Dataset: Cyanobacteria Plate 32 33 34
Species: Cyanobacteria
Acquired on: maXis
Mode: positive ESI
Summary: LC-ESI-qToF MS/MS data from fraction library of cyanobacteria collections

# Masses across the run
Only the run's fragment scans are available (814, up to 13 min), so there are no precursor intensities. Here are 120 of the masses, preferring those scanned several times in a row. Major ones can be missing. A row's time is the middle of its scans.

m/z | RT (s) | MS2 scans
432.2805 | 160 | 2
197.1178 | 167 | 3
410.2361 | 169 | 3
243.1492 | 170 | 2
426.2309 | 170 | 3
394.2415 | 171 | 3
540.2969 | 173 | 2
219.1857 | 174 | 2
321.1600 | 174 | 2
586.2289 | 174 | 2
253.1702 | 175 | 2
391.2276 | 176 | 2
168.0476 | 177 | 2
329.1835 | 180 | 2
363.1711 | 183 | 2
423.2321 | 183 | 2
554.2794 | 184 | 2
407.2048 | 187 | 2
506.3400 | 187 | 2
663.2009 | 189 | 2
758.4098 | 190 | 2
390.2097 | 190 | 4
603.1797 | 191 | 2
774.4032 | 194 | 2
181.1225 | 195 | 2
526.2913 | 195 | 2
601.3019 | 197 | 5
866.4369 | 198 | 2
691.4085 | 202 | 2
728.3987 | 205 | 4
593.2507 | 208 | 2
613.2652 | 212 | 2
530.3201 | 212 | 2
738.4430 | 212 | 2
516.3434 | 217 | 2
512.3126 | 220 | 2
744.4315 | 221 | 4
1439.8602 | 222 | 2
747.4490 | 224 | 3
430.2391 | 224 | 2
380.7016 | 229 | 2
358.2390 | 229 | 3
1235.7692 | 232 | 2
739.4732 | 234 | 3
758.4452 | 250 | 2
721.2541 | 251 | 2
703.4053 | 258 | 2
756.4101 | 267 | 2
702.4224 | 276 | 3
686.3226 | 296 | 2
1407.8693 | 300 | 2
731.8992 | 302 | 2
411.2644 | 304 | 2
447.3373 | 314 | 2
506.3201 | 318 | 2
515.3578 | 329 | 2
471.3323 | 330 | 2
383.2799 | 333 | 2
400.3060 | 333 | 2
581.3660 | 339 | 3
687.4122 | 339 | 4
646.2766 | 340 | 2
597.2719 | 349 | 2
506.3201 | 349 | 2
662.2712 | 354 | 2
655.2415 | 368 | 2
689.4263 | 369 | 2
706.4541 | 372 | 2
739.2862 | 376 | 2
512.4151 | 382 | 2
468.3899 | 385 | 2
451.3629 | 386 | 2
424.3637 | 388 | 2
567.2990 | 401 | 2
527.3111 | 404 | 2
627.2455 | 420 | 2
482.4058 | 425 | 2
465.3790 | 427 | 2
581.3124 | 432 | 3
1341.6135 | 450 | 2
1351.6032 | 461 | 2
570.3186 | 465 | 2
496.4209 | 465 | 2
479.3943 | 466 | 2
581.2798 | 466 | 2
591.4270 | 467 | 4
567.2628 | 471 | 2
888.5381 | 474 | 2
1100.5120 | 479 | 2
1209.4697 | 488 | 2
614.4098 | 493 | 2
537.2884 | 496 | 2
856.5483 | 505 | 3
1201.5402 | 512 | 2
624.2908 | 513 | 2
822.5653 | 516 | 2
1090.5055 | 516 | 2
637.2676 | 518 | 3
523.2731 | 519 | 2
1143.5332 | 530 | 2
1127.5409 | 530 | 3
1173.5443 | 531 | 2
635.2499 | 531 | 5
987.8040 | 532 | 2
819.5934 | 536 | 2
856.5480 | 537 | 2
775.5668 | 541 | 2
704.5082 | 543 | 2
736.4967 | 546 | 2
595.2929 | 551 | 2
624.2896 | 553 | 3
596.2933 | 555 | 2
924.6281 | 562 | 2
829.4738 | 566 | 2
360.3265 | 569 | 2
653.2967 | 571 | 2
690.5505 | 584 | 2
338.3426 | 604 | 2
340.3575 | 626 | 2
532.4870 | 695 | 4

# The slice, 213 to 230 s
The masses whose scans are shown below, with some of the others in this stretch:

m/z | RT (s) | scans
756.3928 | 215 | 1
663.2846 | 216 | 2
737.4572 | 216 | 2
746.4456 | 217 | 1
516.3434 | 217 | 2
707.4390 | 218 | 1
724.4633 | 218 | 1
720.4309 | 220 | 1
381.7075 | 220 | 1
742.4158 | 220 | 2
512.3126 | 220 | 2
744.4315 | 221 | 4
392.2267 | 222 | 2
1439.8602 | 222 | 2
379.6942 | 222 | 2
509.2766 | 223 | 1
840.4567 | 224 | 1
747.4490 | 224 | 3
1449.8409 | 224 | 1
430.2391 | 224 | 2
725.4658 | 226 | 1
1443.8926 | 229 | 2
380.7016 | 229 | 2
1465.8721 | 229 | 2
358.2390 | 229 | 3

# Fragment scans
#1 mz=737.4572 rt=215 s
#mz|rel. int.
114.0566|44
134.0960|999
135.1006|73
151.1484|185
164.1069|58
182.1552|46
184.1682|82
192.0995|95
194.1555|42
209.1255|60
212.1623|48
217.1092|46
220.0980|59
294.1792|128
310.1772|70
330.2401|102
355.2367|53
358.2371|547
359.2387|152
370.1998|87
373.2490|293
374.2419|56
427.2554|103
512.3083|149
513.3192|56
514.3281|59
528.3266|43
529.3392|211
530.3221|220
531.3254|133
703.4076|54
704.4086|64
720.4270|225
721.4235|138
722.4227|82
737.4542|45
Candidate ion formulas, none certain: C39H65N2O11+ 0.14; C34H65N4O13+ 0.09. Neutral losses: NH3 to 720.4270. Fragments with one fitting formula: 151.1484 C11H19+, 134.0960 C9H12N+.

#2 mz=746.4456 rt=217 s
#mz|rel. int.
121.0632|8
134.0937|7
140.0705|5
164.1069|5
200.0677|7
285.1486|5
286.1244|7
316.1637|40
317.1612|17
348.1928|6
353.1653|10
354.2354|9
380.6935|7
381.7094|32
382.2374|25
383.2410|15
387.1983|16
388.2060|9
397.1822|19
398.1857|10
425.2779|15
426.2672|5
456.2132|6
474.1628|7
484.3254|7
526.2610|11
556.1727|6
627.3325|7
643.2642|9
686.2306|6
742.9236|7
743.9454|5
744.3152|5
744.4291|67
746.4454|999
Ion C40H61N5NaO7+, likely [M+Na]+ of C40H61N5O7; structure open. Another ion of the same compound would help confirm this. (p = 0.76).
Assigned peaks:
- 134.0937: C7H13NNa+
- 140.0705: C7H10NO2+
- 164.1069: C10H14NO+
- 285.1486: C18H21O3+
- 353.1653: C24H21N2O+
- 474.1628: C24H25N3NaO6+
- 526.2610: C25H37N5NaO6+
- 627.3325: C37H48NaO7+
- 746.4454: C40H61N5NaO7+ precursor

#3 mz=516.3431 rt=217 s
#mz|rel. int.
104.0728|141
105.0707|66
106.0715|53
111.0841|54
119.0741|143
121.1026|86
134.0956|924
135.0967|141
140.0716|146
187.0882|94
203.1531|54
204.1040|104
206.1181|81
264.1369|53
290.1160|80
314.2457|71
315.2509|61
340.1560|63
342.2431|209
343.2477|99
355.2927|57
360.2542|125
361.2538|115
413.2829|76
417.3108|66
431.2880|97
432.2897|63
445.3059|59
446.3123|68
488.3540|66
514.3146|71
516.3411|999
Fragments with one fitting formula: 140.0716 C7H10NO2+, 134.0956 C9H12N+, 105.0707 C8H9+.

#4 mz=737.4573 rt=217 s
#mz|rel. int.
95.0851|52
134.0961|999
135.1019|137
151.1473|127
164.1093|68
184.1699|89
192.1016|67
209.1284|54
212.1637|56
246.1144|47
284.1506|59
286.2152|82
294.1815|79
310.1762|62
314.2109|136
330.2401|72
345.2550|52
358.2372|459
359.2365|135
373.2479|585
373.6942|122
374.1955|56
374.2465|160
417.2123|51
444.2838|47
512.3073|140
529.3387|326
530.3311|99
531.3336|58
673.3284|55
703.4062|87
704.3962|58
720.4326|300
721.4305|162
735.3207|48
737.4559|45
Tentative composition C40H61N6O7+. Another ion of the same compound would help confirm this. (p = 0.65).
Assigned peaks:
- 95.0851: C7H11+
- 134.0961: C9H12N+
- 151.1473: C11H19+
- 184.1699: C11H22NO+
- 192.1016: C11H14NO2+
- 209.1284: C11H17N2O2+
- 212.1637: C12H22NO2+
- 286.2152: C19H28NO+
- 294.1815: C15H24N3O3+
- 310.1762: C15H24N3O4+
- 314.2109: C20H28NO2+
- 345.2550: C21H33N2O2+
- 358.2372: C22H32NO3+
- 359.2365: C26H31O+
- 373.2479: C22H33N2O3+
- 374.2465: C26H32NO+
- 417.2123: C21H29N4O5+
- 512.3073: C24H42N5O7+
- 530.3311: C28H44N5O5+
- 720.4326: C40H58N5O7+
- 721.4305: C39H57N6O7+
- 737.4559: C40H61N6O7+ precursor

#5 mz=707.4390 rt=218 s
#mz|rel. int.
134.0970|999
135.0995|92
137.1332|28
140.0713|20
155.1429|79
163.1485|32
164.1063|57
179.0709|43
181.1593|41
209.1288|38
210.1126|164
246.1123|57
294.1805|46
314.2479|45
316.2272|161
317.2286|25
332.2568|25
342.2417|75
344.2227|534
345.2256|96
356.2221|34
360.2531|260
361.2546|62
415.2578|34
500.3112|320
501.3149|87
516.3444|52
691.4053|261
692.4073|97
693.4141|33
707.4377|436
Ion formula C40H59N4O7+; adduct and structure open. Another ion of the same compound would help confirm this. (p = 0.91).
Assigned peaks:
- 134.0970: C9H12N+
- 155.1429: C10H19O+
- 164.1063: C10H14NO+
- 179.0709: C10H11O3+
- 181.1593: C12H21O+
- 210.1126: C11H16NO3+
- 246.1123: C14H16NO3+
- 294.1805: C15H24N3O3+
- 314.2479: C21H32NO+
- 316.2272: C20H30NO2+
- 342.2417: C22H32NO2+
- 344.2227: C21H30NO3+
- 360.2531: C22H34NO3+
- 500.3112: C28H42N3O5+
- 691.4053: C39H55N4O7+
- 707.4377: C40H59N4O7+ precursor

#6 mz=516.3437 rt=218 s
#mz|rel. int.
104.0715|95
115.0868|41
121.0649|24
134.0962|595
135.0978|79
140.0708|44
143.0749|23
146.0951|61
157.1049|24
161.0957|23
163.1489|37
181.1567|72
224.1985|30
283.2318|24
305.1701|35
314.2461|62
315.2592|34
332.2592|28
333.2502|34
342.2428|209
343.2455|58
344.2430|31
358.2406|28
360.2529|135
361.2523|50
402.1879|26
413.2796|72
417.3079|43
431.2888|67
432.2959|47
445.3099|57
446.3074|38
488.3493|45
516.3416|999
Fragments with one fitting formula: 163.1489 C12H19+, 134.0962 C9H12N+, 115.0868 C5H11N2O+, 104.0715 C4H10NO2+.

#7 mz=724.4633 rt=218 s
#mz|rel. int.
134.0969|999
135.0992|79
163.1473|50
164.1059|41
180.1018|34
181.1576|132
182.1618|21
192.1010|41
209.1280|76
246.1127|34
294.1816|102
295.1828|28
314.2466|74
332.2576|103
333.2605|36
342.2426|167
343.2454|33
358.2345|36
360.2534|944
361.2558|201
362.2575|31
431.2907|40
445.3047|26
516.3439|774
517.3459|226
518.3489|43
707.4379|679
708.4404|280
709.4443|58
Elutes with scan 2, and together they fit one molecule, C40H61N5O7, as [M+Na]+ there and [M+H]+ here. The ion is then C40H62N5O7+.
Assigned peaks:
- 134.0969: C9H12N+
- 209.1280: C11H17N2O2+
- 246.1127: C14H16NO3+
- 294.1816: C15H24N3O3+
- 332.2576: C21H34NO2+
- 358.2345: C17H32N3O5+
- 360.2534: C22H34NO3+
- 431.2907: C25H39N2O4+
- 707.4379: C40H59N4O7+

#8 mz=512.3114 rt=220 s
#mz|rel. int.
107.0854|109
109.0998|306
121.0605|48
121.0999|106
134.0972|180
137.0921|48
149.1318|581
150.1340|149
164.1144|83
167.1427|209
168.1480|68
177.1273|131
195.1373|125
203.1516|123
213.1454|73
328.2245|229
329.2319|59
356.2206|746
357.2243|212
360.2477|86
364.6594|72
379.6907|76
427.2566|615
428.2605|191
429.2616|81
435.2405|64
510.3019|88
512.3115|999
Fragments with one fitting formula: 149.1318 C11H17+, 134.0972 C9H12N+, 107.0854 C8H11+.

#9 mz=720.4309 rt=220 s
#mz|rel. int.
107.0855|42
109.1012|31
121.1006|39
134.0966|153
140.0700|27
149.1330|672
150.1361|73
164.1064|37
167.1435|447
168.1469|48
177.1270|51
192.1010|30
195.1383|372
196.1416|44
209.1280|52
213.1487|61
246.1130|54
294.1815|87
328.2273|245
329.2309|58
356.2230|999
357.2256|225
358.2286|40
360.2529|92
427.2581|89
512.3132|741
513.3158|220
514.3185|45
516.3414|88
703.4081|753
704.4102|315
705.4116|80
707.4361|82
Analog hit: Carmabin B | COc1ccc(CC(C(N)=O)N(C)C(=O)C(C)N(C)C(=O)C(C)NC(=O)C(Cc2ccccc2)N(C)C(=O)C(C)CC(C)CCCCC(C)=O)cc1 | [M+H]+ | delta -2.0157 | -H2. Likely C40H57N5O7, observed as [M+H]+. Likely change: two fewer hydrogens (one more ring or double bond). Treat the relationship as a lead only.
Assigned peaks:
- 134.0966: C9H12N+
- 140.0700: C7H10NO2+
- 149.1330: C11H17+
- 164.1064: C10H14NO+
- 167.1435: C11H19O+
- 195.1383: C12H19O2+
- 209.1280: C11H17N2O2+
- 213.1487: C12H21O3+
- 246.1130: C14H16NO3+
- 294.1815: C15H24N3O3+
- 328.2273: C21H30NO2+
- 356.2230: C22H30NO3+
- 427.2581: C25H35N2O4+
- 703.4081: C40H55N4O7+

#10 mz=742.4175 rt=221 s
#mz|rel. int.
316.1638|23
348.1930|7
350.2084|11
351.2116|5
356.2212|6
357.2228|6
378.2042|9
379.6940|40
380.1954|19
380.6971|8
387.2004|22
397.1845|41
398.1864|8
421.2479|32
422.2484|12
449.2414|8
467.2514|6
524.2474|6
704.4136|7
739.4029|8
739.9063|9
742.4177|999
Comes out with scan 9, and together they fit one molecule, C40H57N5O7, as [M+H]+ there and [M+Na]+ here. That would make the ion C40H57N5NaO7+.

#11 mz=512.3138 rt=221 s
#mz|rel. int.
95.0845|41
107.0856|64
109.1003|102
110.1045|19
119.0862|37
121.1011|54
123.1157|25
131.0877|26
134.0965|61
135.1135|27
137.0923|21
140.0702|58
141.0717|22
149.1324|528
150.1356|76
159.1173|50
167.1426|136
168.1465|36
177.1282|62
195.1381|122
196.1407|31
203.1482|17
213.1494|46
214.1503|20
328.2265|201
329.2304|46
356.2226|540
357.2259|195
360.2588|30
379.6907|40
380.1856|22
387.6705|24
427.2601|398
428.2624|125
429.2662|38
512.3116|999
Fragments with one fitting formula: 159.1173 C12H15+, 149.1324 C11H17+, 134.0965 C9H12N+, 121.1011 C9H13+, 119.0862 C9H11+, 107.0856 C8H11+.

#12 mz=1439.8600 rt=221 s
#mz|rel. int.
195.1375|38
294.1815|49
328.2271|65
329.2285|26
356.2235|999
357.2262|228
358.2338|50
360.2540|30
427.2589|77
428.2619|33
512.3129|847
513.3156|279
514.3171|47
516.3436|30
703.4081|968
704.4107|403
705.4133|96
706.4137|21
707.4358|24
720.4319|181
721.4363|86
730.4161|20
Elutes with scan 9, and the two masses fit one molecule, C40H57N5O7, as [M+H]+ there and [2M+H]+ here. The ion is then C80H115N10O14+.

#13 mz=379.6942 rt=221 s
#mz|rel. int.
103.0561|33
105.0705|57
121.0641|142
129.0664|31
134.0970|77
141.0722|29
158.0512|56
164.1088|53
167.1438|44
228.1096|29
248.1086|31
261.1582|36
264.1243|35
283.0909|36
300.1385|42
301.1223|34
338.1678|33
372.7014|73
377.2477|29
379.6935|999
Fragments with one fitting formula: 167.1438 C11H19O+, 134.0970 C9H12N+, 105.0705 C8H9+.

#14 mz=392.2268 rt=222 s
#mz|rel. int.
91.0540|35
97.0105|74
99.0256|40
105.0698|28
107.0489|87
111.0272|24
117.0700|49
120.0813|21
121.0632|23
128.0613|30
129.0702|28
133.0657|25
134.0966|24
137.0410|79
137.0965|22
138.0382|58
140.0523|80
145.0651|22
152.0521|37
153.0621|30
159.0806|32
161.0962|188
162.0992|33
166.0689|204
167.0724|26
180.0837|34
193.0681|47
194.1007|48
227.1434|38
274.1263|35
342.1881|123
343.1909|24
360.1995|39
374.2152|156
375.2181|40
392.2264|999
Tentative composition C22H34NO3S+. (p = 0.70).
Assigned peaks:
- 91.0540: C7H7+
- 97.0105: C5H5S+
- 99.0256: C5H7S+
- 105.0698: C8H9+
- 107.0489: C7H7O+
- 111.0272: C6H7S+
- 117.0700: C9H9+
- 120.0813: C8H10N+
- 128.0613: C10H8+•
- 129.0702: C10H9+
- 133.0657: C9H9O+
- 134.0966: C9H12N+
- 137.0410: C8H9S+
- 137.0965: C9H13O+
- 138.0382: C7H8NS+
- 140.0523: C7H10NS+
- 145.0651: C10H9O+
- 152.0521: C8H10NS+
- 159.0806: C11H11O+
- 161.0962: C11H13O+
- 166.0689: C9H12NS+
- 180.0837: C10H14NS+
- 193.0681: C11H13OS+
- 194.1007: C11H16NS+
- 227.1434: C16H19O+
- 274.1263: C16H20NOS+
- 342.1881: C21H28NOS+
- 360.1995: C21H30NO2S+
- 374.2152: C22H32NO2S+
- 392.2264: C22H34NO3S+ precursor

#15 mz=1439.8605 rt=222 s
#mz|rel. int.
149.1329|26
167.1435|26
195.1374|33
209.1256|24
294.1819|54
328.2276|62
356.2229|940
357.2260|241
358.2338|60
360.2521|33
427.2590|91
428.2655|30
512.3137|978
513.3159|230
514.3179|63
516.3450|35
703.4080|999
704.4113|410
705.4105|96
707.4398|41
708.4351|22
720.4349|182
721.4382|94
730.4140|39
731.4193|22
Appears at about the same time as scan 9, and together they fit one molecule, C40H57N5O7, as [M+H]+ there and [2M+H]+ here. The ion is then C80H115N10O14+.

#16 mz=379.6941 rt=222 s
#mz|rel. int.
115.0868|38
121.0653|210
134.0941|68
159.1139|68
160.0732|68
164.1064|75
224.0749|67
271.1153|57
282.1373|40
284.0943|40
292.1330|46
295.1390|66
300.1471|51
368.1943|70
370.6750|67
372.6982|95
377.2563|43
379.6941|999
Fragments with one fitting formula: 121.0653 C8H9O+, 115.0868 C5H11N2O+.

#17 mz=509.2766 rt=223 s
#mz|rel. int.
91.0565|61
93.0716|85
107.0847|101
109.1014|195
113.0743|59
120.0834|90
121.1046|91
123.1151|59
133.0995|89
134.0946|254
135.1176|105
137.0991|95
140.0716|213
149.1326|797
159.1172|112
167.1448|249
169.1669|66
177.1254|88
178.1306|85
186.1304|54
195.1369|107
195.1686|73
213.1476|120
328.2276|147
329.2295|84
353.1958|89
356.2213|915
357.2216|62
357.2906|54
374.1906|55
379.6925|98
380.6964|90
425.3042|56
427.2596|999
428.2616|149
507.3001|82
Fragments with one fitting formula: 159.1172 C12H15+, 149.1326 C11H17+, 140.0716 C7H10NO2+, 135.1176 C10H15+, 109.1014 C8H13+.

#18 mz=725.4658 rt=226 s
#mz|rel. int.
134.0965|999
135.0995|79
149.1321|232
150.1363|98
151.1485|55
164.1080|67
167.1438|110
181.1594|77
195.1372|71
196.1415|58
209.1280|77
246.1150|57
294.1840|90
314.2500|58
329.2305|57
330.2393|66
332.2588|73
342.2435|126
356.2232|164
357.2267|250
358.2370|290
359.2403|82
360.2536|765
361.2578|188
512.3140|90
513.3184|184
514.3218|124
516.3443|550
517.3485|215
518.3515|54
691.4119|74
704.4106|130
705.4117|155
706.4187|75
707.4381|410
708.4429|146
Candidate ion formulas, none certain: C37H65N4O10+ 0.09. Fragments with one fitting formula: 167.1438 C11H19O+, 164.1080 C10H14NO+, 151.1485 C11H19+, 149.1321 C11H17+, 134.0965 C9H12N+.

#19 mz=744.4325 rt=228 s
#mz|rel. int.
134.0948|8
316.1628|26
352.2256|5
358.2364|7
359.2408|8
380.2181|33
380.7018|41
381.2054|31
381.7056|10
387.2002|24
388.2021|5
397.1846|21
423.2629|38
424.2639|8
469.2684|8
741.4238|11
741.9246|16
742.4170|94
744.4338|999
Tentative composition C40H59N5NaO7+. Another ion of the same compound would help confirm this.

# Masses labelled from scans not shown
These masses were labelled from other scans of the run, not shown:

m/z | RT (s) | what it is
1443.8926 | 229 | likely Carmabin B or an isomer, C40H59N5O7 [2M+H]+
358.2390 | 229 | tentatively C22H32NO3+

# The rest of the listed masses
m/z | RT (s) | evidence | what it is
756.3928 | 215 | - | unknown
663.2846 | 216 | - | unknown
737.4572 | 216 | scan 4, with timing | probably [M+NH4]+ of the molecule that gives 720.4309 (C40H57N5O7)
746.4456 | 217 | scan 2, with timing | probably [M+Na]+ of the molecule that gives 724.4633 (C40H61N5O7)
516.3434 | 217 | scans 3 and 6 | unknown
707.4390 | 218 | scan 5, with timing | probably [M+H-NH3]+ of the molecule that gives 724.4633 (C40H61N5O7)
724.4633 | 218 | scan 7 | probably C40H61N5O7 [M+H]+
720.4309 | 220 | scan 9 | probably C40H57N5O7 [M+H]+
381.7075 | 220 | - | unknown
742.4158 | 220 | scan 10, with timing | probably [M+Na]+ of the molecule that gives 720.4309 (C40H57N5O7)
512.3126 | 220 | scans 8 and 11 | unknown
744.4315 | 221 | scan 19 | tentatively C40H59N5NaO7+
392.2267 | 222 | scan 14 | tentatively C22H34NO3S+
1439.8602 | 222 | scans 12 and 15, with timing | probably [2M+H]+ of the molecule that gives 720.4309 (C40H57N5O7)
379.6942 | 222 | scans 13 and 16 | unknown
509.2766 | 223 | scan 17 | unknown
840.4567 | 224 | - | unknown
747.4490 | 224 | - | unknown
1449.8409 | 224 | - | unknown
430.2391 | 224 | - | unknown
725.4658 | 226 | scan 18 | unknown
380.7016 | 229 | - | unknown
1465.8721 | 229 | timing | probably [2M+Na]+ of the molecule that gives 1443.8926 (likely Carmabin B or an isomer)

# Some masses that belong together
- At 218 s, 3 masses probably come from one molecule, C40H61N5O7: 724.4633 [M+H]+, 746.4456 [M+Na]+ and 707.4390 [M+H-NH3]+.
- At 220 s, 4 masses probably come from one molecule, C40H57N5O7: 720.4309 [M+H]+, 742.4158 [M+Na]+, 737.4572 [M+NH4]+ and 1439.8602 [2M+H]+.
- At 229 s, 2 masses probably come from one molecule, likely Carmabin B or an isomer (C40H59N5O7): 1443.8926 [2M+H]+ and 1465.8721 [2M+Na]+.